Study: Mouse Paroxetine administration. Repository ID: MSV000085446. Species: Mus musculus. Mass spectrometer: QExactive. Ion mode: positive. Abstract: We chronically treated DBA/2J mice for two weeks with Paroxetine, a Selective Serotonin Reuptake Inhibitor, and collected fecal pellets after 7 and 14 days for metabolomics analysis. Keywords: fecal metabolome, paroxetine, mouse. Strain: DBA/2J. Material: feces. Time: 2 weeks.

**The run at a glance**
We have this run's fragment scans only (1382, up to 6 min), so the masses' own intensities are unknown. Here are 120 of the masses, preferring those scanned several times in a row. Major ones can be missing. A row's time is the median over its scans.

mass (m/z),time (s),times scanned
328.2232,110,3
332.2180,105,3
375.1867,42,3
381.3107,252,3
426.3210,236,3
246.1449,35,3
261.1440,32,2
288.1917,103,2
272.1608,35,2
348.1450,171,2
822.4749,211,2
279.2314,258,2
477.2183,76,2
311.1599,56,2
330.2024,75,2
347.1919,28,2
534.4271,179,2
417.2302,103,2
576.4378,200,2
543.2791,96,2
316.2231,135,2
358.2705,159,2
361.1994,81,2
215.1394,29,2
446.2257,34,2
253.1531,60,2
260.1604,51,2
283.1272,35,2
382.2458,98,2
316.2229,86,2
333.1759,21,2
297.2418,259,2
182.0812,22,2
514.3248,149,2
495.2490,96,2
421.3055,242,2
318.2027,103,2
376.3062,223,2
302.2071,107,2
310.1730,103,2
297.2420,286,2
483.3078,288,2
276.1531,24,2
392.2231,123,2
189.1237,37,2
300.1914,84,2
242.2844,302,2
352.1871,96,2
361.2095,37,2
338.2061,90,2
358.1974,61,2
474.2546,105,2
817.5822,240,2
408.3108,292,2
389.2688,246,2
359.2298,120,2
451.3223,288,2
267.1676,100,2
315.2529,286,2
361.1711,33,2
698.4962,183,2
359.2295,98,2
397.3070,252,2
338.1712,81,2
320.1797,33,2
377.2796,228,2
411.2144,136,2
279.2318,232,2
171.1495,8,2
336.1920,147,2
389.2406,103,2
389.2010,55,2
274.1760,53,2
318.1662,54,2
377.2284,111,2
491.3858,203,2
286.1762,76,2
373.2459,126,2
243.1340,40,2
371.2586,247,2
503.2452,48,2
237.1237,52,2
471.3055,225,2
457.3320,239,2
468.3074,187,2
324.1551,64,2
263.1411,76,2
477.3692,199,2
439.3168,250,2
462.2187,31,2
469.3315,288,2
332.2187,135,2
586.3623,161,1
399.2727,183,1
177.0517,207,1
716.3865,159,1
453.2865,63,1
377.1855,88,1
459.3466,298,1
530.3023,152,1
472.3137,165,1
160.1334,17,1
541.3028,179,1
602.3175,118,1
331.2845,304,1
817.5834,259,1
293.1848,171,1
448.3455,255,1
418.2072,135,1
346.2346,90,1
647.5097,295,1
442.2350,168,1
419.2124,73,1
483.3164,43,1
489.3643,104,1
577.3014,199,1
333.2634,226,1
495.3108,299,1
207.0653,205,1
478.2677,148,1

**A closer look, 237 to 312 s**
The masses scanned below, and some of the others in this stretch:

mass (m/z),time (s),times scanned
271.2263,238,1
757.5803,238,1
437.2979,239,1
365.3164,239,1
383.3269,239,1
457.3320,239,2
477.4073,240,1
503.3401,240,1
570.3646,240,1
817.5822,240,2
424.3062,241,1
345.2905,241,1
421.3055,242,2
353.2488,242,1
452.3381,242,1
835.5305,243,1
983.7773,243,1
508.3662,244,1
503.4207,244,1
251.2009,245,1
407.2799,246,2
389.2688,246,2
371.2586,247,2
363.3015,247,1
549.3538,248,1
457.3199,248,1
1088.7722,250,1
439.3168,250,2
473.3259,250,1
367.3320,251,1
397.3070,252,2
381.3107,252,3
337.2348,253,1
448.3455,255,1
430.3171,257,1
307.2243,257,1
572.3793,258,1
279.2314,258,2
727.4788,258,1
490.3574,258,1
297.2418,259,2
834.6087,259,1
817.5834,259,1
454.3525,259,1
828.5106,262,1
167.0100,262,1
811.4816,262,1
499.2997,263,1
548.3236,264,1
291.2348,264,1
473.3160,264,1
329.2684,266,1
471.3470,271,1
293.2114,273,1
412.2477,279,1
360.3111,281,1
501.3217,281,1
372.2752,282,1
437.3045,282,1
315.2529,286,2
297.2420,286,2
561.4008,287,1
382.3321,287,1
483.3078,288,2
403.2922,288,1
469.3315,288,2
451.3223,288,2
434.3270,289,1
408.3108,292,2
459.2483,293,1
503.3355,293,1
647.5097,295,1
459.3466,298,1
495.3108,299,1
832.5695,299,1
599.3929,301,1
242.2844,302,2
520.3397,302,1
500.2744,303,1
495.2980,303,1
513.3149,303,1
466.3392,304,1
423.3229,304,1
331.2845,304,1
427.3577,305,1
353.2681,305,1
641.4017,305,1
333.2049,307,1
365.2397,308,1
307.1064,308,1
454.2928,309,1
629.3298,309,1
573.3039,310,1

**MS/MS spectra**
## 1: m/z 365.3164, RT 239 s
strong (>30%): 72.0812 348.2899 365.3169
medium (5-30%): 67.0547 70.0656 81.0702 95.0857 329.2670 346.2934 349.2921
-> The ion is C22H41N2O2+. Confidence 0.99.

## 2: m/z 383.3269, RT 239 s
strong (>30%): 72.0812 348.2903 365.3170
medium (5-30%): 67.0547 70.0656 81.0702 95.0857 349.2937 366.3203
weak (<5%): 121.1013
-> Ion C22H43N2O3+, likely [M+H]+ of C22H42N2O3; structure open. Confidence 0.97.

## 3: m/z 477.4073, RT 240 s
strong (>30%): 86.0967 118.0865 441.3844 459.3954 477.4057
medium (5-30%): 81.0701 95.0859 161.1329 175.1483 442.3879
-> Fragment formulas: 459.3954 C29H51N2O2+, 441.3844 C29H49N2O+, 118.0865 C5H12NO2+, 86.0967 C5H12N+. Ion C29H53N2O3+, likely [M+H]+ of C29H52N2O3; structure open. Confidence 0.91. Class: Steroids and steroid derivatives.
Ranked candidates for C29H52N2O3 [M+H]+: CC(CCC(=O)NCCCCCN)C1CCC2C3CC(O)C4CC(O)CCC4(C)C3CCC12C (in silico): 0.19 | not listed: 0.81

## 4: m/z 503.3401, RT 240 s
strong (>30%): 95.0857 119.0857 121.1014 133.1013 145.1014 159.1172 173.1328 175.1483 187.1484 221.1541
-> Assigned ions: 175.1483 C13H19+, 173.1328 C13H17+, 159.1172 C12H15+, 95.0857 C7H11+. Tentatively ilexgeninA, CC1CCC2(C(=O)O)CCC3(C)C(=CCC4C5(C)CCC(O)C(C)(C(=O)O)C5CCC43C)C2C1(C)O or a related isomer (C30H46O6, [M+H]+). Confidence 0.55. Class: Prenol lipids.

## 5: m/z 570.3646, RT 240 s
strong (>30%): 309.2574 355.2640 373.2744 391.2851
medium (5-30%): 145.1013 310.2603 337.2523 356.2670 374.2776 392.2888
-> Ion C30H52NO9+, likely [M+NH4]+ of C30H48O9; structure open. Confidence 0.98. Class: Steroids and steroid derivatives.

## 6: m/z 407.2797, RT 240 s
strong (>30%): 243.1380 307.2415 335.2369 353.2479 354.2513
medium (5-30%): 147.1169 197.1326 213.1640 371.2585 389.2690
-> Fragments: 353.2479 C24H33O2+, 335.2369 C24H31O+, 307.2415 C23H31+. [M+H]+ of 3-alpha-7-beta-12-keto (C24H38O5); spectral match. CC(CCC(=O)O)C1CCC2C3C(O)CC4CC(O)CCC4(C)C3CC(=O)C12C. Belongs to Lipids and lipid-like molecules > Steroids and steroid derivatives.

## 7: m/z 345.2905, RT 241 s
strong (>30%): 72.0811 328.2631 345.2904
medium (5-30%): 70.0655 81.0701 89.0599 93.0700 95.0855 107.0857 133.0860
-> Losses from the precursor: NH3 to 328.2631. Tentative composition C22H37N2O+. Confidence 0.79.

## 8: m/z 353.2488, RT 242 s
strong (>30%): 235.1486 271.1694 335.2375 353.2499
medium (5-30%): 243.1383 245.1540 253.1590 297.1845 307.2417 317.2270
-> Peaks explained: 335.2375 C24H31O+, 271.1694 C18H23O2+, 253.1590 C18H21O+, 235.1486 C18H19+. The ion is C24H33O2+. May be an in-source fragment. Confidence 0.99.

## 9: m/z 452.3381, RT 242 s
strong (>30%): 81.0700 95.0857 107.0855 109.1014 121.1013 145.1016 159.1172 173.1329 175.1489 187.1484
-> Fragment formulas: 187.1484 C14H19+, 173.1329 C13H17+. The ion is C26H46NO5+. Confidence 0.99.

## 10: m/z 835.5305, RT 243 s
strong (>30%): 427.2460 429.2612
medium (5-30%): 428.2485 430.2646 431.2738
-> Assigned ions: 429.2612 C24H38NaO5+, 427.2460 C24H36NaO5+. The ion is C48H76NaO10+. Confidence 1.00. Class: Steroids and steroid derivatives.

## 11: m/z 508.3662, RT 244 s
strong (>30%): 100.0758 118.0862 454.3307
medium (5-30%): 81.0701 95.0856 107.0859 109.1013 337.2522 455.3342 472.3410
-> Tentatively Val-CA, CC(C)C(NC(=O)CCC(C)C1CCC2C3C(O)CC4CC(O)CCC4(C)C3CC(O)C12C)C(=O)O or a related isomer (C29H49NO6, [M+H]+). Confidence 0.68. Class: Steroids and steroid derivatives.

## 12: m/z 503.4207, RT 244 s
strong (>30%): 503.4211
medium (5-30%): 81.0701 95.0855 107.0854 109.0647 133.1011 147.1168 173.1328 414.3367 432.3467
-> Fragment formulas: 432.3467 C27H46NO3+, 414.3367 C27H44NO2+. Tentative composition C31H55N2O3+. Confidence 0.51.
Ranked candidates for C31H54N2O3 [M+H]+: CC(CCC(=O)NCCCN1CCCC1)C1CCC2C3C(O)CC4CC(O)CCC4(C)C3CCC12C: 0.11 | CC(CCC(=O)NCCCN1CCCC1)C1CCC2C3CC(O)C4CC(O)CCC4(C)C3CCC12C (in silico): 0.03 | not listed: 0.86

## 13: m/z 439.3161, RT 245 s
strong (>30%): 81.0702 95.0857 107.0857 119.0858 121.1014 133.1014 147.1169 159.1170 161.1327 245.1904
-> The ion is C24H43N2O5+. Another ion of the same compound would help confirm this. Confidence 0.93.

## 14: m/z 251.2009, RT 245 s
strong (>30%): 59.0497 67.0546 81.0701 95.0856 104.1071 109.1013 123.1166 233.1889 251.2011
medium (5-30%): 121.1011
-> The ion is C16H27O2+. Confidence 1.00.

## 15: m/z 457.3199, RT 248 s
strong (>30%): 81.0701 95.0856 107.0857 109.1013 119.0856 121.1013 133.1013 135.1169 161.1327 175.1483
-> Fragments with one fitting formula: 121.1013 C9H13+, 109.1013 C8H13+, 107.0857 C8H11+, 95.0856 C7H11+, 81.0701 C6H9+. Formula candidates: C24H46N2O4P+, score 0.09.

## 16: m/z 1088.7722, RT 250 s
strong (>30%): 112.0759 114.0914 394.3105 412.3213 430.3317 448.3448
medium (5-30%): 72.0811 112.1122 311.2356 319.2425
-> Fragments with one fitting formula: 114.0914 C6H12NO+, 112.1122 C7H14N+, 112.0759 C6H10NO+, 72.0811 C4H10N+.

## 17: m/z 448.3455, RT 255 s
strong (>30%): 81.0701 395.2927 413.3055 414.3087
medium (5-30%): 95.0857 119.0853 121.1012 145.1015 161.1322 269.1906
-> Fragment formulas: 413.3055 C27H41O3+, 145.1015 C11H13+, 95.0857 C7H11+, 81.0701 C6H9+. Tentatively CC(CCCC(C)C1CCC2C3C(O)CC4=CC(=O)CCC4(C)C3CCC12C)C(=O)O or a related isomer (C27H42O4, [M+NH4]+). Confidence 0.56.
Ranked candidates for C27H42O4 [M+NH4]+: CC(CCCC(C)C1CCC2C3C(O)CC4=CC(=O)CCC4(C)C3CCC12C)C(=O)O: 0.27 | not listed: 0.73

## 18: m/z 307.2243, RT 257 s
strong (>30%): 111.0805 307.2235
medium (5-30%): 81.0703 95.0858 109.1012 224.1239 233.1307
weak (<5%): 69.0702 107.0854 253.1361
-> Fragments with one fitting formula: 111.0805 C7H11O+, 109.1012 C8H13+, 107.0854 C8H11+, 95.0858 C7H11+, 81.0703 C6H9+.

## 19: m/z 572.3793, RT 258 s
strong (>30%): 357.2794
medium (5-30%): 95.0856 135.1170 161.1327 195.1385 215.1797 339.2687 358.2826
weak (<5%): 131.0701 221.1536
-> Fragment formulas: 215.1797 C16H23+, 161.1327 C12H17+, 135.1170 C10H15+, 95.0856 C7H11+. The ion is C30H54NO9+. Some main peaks are unassigned, so the spectrum may be mixed.

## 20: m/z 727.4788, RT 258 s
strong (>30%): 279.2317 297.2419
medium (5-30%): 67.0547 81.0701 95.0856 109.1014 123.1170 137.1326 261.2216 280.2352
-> Formula candidates: C43H67O9+, score 0.56. If right, neutral C43H66O9, [M+H]+. Under C43H67O9+: assigned ions: 297.2419 C18H33O3+, 279.2317 C18H31O2+, 95.0856 C7H11+, 81.0701 C6H9+.

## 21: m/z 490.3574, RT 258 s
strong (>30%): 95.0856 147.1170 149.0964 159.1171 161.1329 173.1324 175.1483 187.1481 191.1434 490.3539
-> Fragments with one fitting formula: 173.1324 C13H17+, 161.1329 C12H17+, 149.0964 C10H13O+, 147.1170 C11H15+, 95.0856 C7H11+. Formula candidates: C26H52NO5S+, score 0.30.

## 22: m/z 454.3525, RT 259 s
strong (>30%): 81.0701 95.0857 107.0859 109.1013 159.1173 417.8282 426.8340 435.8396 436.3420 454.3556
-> Losses from the precursor: H2O to 436.3420. Tentative composition C26H48NO5+. Confidence 0.69.

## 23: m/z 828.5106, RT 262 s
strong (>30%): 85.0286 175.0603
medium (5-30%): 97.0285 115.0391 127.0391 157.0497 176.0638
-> Peaks explained: 175.0603 C7H11O5+, 157.0497 C7H9O4+, 127.0391 C6H7O3+, 115.0391 C5H7O3+, 97.0285 C5H5O2+, 85.0286 C4H5O2+. Ion C43H74NO14+, likely [M+NH4]+ of C43H70O14; structure open. Confidence 0.88.

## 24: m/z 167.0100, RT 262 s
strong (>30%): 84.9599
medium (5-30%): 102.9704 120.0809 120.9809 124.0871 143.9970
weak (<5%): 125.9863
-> Likely calcium adduct ion: CaC5H7N2O2+. Confidence 0.89.

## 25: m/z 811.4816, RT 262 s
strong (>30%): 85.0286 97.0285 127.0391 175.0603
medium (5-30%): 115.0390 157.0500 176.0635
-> Appears at about the same time as scan 23, and together they fit one molecule, C43H70O14, as [M+NH4]+ there and [M+H]+ here. The ion is then C43H71O14+.

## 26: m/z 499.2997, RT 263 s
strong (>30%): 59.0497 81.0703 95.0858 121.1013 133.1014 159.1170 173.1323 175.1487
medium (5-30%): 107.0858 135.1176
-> Fragments with one fitting formula: 173.1323 C13H17+, 121.1013 C9H13+, 95.0858 C7H11+, 81.0703 C6H9+, 59.0497 C3H7O+. Formula candidates: C29H43N2O3S+, score 0.11.

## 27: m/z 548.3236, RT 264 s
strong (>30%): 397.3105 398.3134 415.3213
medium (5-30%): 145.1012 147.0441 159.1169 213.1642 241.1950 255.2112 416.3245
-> Ion C27H50NO8S+, likely [M+NH4]+ of C27H46O8S; structure open.

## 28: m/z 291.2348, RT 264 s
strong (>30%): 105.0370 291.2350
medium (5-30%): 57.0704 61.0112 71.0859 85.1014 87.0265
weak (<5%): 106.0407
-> Tentative composition C16H35O2S+. Confidence 0.54.

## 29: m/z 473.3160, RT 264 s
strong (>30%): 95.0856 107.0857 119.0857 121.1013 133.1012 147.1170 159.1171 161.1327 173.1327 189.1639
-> Formula candidates: C31H41N2O2+, score 0.53. If right, neutral C31H40N2O2, [M+H]+. Under C31H41N2O2+: assigned product ions: 173.1327 C13H17+, 161.1327 C12H17+, 133.1012 C10H13+, 95.0856 C7H11+.

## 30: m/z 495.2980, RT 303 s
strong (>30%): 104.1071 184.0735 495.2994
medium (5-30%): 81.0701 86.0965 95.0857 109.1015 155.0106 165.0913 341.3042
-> Fragments with one fitting formula: 109.1015 C8H13+, 104.1071 C5H14NO+, 95.0857 C7H11+, 86.0965 C5H12N+, 81.0701 C6H9+. Possible markers: 104.1071 (choline).

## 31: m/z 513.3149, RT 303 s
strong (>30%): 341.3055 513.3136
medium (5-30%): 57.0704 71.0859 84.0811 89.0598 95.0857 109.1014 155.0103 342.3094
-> Fragments with one fitting formula: 95.0857 C7H11+, 89.0598 C4H9O2+, 84.0811 C5H10N+, 71.0859 C5H11+, 57.0704 C4H9+. Possible markers: 89.0598 (polyethylene glycol unit).

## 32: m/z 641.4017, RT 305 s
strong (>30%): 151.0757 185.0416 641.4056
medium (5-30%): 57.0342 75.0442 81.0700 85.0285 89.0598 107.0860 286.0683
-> Tentative composition C36H58NaO8+. Confidence 0.84. Class: Prenol lipids.
Ranked candidates for C36H58O8 [M+Na]+: CC1CCC2(C(=O)OC3OC(CO)C(O)C(O)C3O)CCC3(C)C(=CCC4C5(C)CCC(O)C(C)(C)C5CCC43C)C2C1C: 0.15 | not listed: 0.85

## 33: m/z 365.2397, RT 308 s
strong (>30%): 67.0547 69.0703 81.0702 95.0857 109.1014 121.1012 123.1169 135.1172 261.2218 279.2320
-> Fragments with one fitting formula: 123.1169 C9H15+, 109.1014 C8H13+, 95.0857 C7H11+, 81.0702 C6H9+, 67.0547 C5H7+.

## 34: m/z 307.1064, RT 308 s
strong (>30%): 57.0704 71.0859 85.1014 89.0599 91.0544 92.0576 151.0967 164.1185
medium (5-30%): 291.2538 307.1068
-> Fragments with one fitting formula: 91.0544 C7H7+, 89.0599 C4H9O2+, 85.1014 C6H13+, 71.0859 C5H11+, 57.0704 C4H9+. Possible markers: 91.0544 (benzyl or tropylium), 89.0599 (polyethylene glycol unit).

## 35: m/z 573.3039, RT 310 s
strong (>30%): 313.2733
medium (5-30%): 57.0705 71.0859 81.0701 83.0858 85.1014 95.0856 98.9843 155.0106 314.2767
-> Fragment formulas: 313.2733 C19H37O3+, 155.0106 C3H8O5P+. Probably LPI 16:0, C25H49O12P, as [M+H]+. Confidence 0.78.

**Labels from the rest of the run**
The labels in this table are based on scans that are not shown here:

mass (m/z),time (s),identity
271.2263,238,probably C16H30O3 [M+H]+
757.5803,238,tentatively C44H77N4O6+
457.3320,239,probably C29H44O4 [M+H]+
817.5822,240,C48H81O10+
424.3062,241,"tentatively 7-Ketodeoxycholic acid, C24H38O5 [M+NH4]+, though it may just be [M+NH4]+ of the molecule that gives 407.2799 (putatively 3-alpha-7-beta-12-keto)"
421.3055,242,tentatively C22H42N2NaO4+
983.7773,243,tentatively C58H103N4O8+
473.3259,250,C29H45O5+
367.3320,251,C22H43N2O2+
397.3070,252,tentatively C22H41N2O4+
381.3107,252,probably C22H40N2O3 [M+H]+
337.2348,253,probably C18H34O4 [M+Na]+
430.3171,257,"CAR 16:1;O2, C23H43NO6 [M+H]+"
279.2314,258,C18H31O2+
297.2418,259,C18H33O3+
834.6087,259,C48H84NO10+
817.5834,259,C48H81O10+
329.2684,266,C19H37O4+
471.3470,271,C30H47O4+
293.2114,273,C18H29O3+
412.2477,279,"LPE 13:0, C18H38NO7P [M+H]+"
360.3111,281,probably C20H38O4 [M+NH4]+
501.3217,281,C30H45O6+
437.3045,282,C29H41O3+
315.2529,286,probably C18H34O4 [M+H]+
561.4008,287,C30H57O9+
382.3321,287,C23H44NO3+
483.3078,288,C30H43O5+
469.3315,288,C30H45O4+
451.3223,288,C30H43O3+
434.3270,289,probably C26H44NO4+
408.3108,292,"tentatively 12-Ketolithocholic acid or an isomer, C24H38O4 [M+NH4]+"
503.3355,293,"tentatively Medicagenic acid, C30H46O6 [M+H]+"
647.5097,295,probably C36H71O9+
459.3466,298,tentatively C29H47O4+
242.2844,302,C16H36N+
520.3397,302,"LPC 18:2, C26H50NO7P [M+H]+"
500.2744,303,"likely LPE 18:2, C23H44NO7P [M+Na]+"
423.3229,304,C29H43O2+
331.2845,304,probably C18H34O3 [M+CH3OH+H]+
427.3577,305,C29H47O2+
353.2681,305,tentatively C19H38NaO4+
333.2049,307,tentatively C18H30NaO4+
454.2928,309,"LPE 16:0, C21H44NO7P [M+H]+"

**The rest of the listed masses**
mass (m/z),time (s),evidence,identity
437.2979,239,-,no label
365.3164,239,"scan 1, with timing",probably [M+H-H2O]+ of the molecule that gives 383.3269 (C22H42N2O3)
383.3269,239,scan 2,probably C22H42N2O3 [M+H]+
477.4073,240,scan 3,probably C29H52N2O3 [M+H]+
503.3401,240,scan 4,"tentatively ilexgeninA or an isomer, C30H46O6 [M+H]+"
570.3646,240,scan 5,probably C30H48O9 [M+NH4]+
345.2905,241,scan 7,tentatively C22H37N2O+
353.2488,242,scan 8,C24H33O2+
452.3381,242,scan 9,C26H46NO5+
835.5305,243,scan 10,C48H76NaO10+
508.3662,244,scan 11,"tentatively Val-CA or an isomer, C29H49NO6 [M+H]+"
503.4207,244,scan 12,tentatively C31H55N2O3+
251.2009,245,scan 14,C16H27O2+
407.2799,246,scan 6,"putatively 3-alpha-7-beta-12-keto, C24H38O5 [M+H]+"
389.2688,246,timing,probably [M+H-H2O]+ of the molecule that gives 407.2799 (putatively 3-alpha-7-beta-12-keto)
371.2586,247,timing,probably [M+H-2H2O]+ of the molecule that gives 407.2799 (putatively 3-alpha-7-beta-12-keto)
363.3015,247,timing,probably [M+H-H2O]+ of the molecule that gives 381.3107 (C22H40N2O3)
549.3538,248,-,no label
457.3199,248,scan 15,no label
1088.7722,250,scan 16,no label
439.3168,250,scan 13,probably C24H43N2O5+
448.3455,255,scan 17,"tentatively CC(CCCC(C)C1CCC2C3C(O)CC4=CC(=O)CCC4(C)C3CCC12C)C(=O)O or an isomer, C27H42O4 [M+NH4]+"
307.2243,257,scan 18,no label
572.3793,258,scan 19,probably C30H54NO9+ (the spectrum may be mixed)
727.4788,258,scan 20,no label
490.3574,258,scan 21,no label
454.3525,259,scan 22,tentatively C26H48NO5+
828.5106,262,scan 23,probably C43H70O14 [M+NH4]+
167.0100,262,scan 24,probably a calcium adduct ion
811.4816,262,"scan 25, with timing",probably [M+H]+ of the molecule that gives 828.5106 (C43H70O14)
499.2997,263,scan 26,no label
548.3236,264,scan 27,probably C27H46O8S [M+NH4]+
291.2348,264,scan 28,tentatively C16H35O2S+
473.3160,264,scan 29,no label
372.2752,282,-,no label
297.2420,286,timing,probably [M+H-H2O]+ of the molecule that gives 315.2529 (C18H34O4)
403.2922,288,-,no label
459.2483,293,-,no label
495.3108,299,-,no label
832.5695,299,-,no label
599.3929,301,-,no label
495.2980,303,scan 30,no label
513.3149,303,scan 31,no label
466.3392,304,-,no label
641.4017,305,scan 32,tentatively C36H58NaO8+
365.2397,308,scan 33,no label
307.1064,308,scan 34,no label
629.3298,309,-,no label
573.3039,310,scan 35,"likely LPI 16:0, C25H49O12P [M+H]+"

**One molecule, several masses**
- At 239 s, 2 masses probably come from one molecule, C22H42N2O3: 383.3269 [M+H]+ and 365.3164 [M+H-H2O]+.
- At 246 s, 3 masses probably come from one molecule, putatively 3-alpha-7-beta-12-keto (C24H38O5): 407.2799 [M+H]+, 389.2688 [M+H-H2O]+ and 371.2586 [M+H-2H2O]+.
- At 252 s, 2 masses probably come from one molecule, C22H40N2O3: 381.3107 [M+H]+ and 363.3015 [M+H-H2O]+.
- At 262 s, 2 masses probably come from one molecule, C43H70O14: 828.5106 [M+NH4]+ and 811.4816 [M+H]+.
- At 286 s, 2 masses probably come from one molecule, C18H34O4: 315.2529 [M+H]+ and 297.2420 [M+H-H2O]+.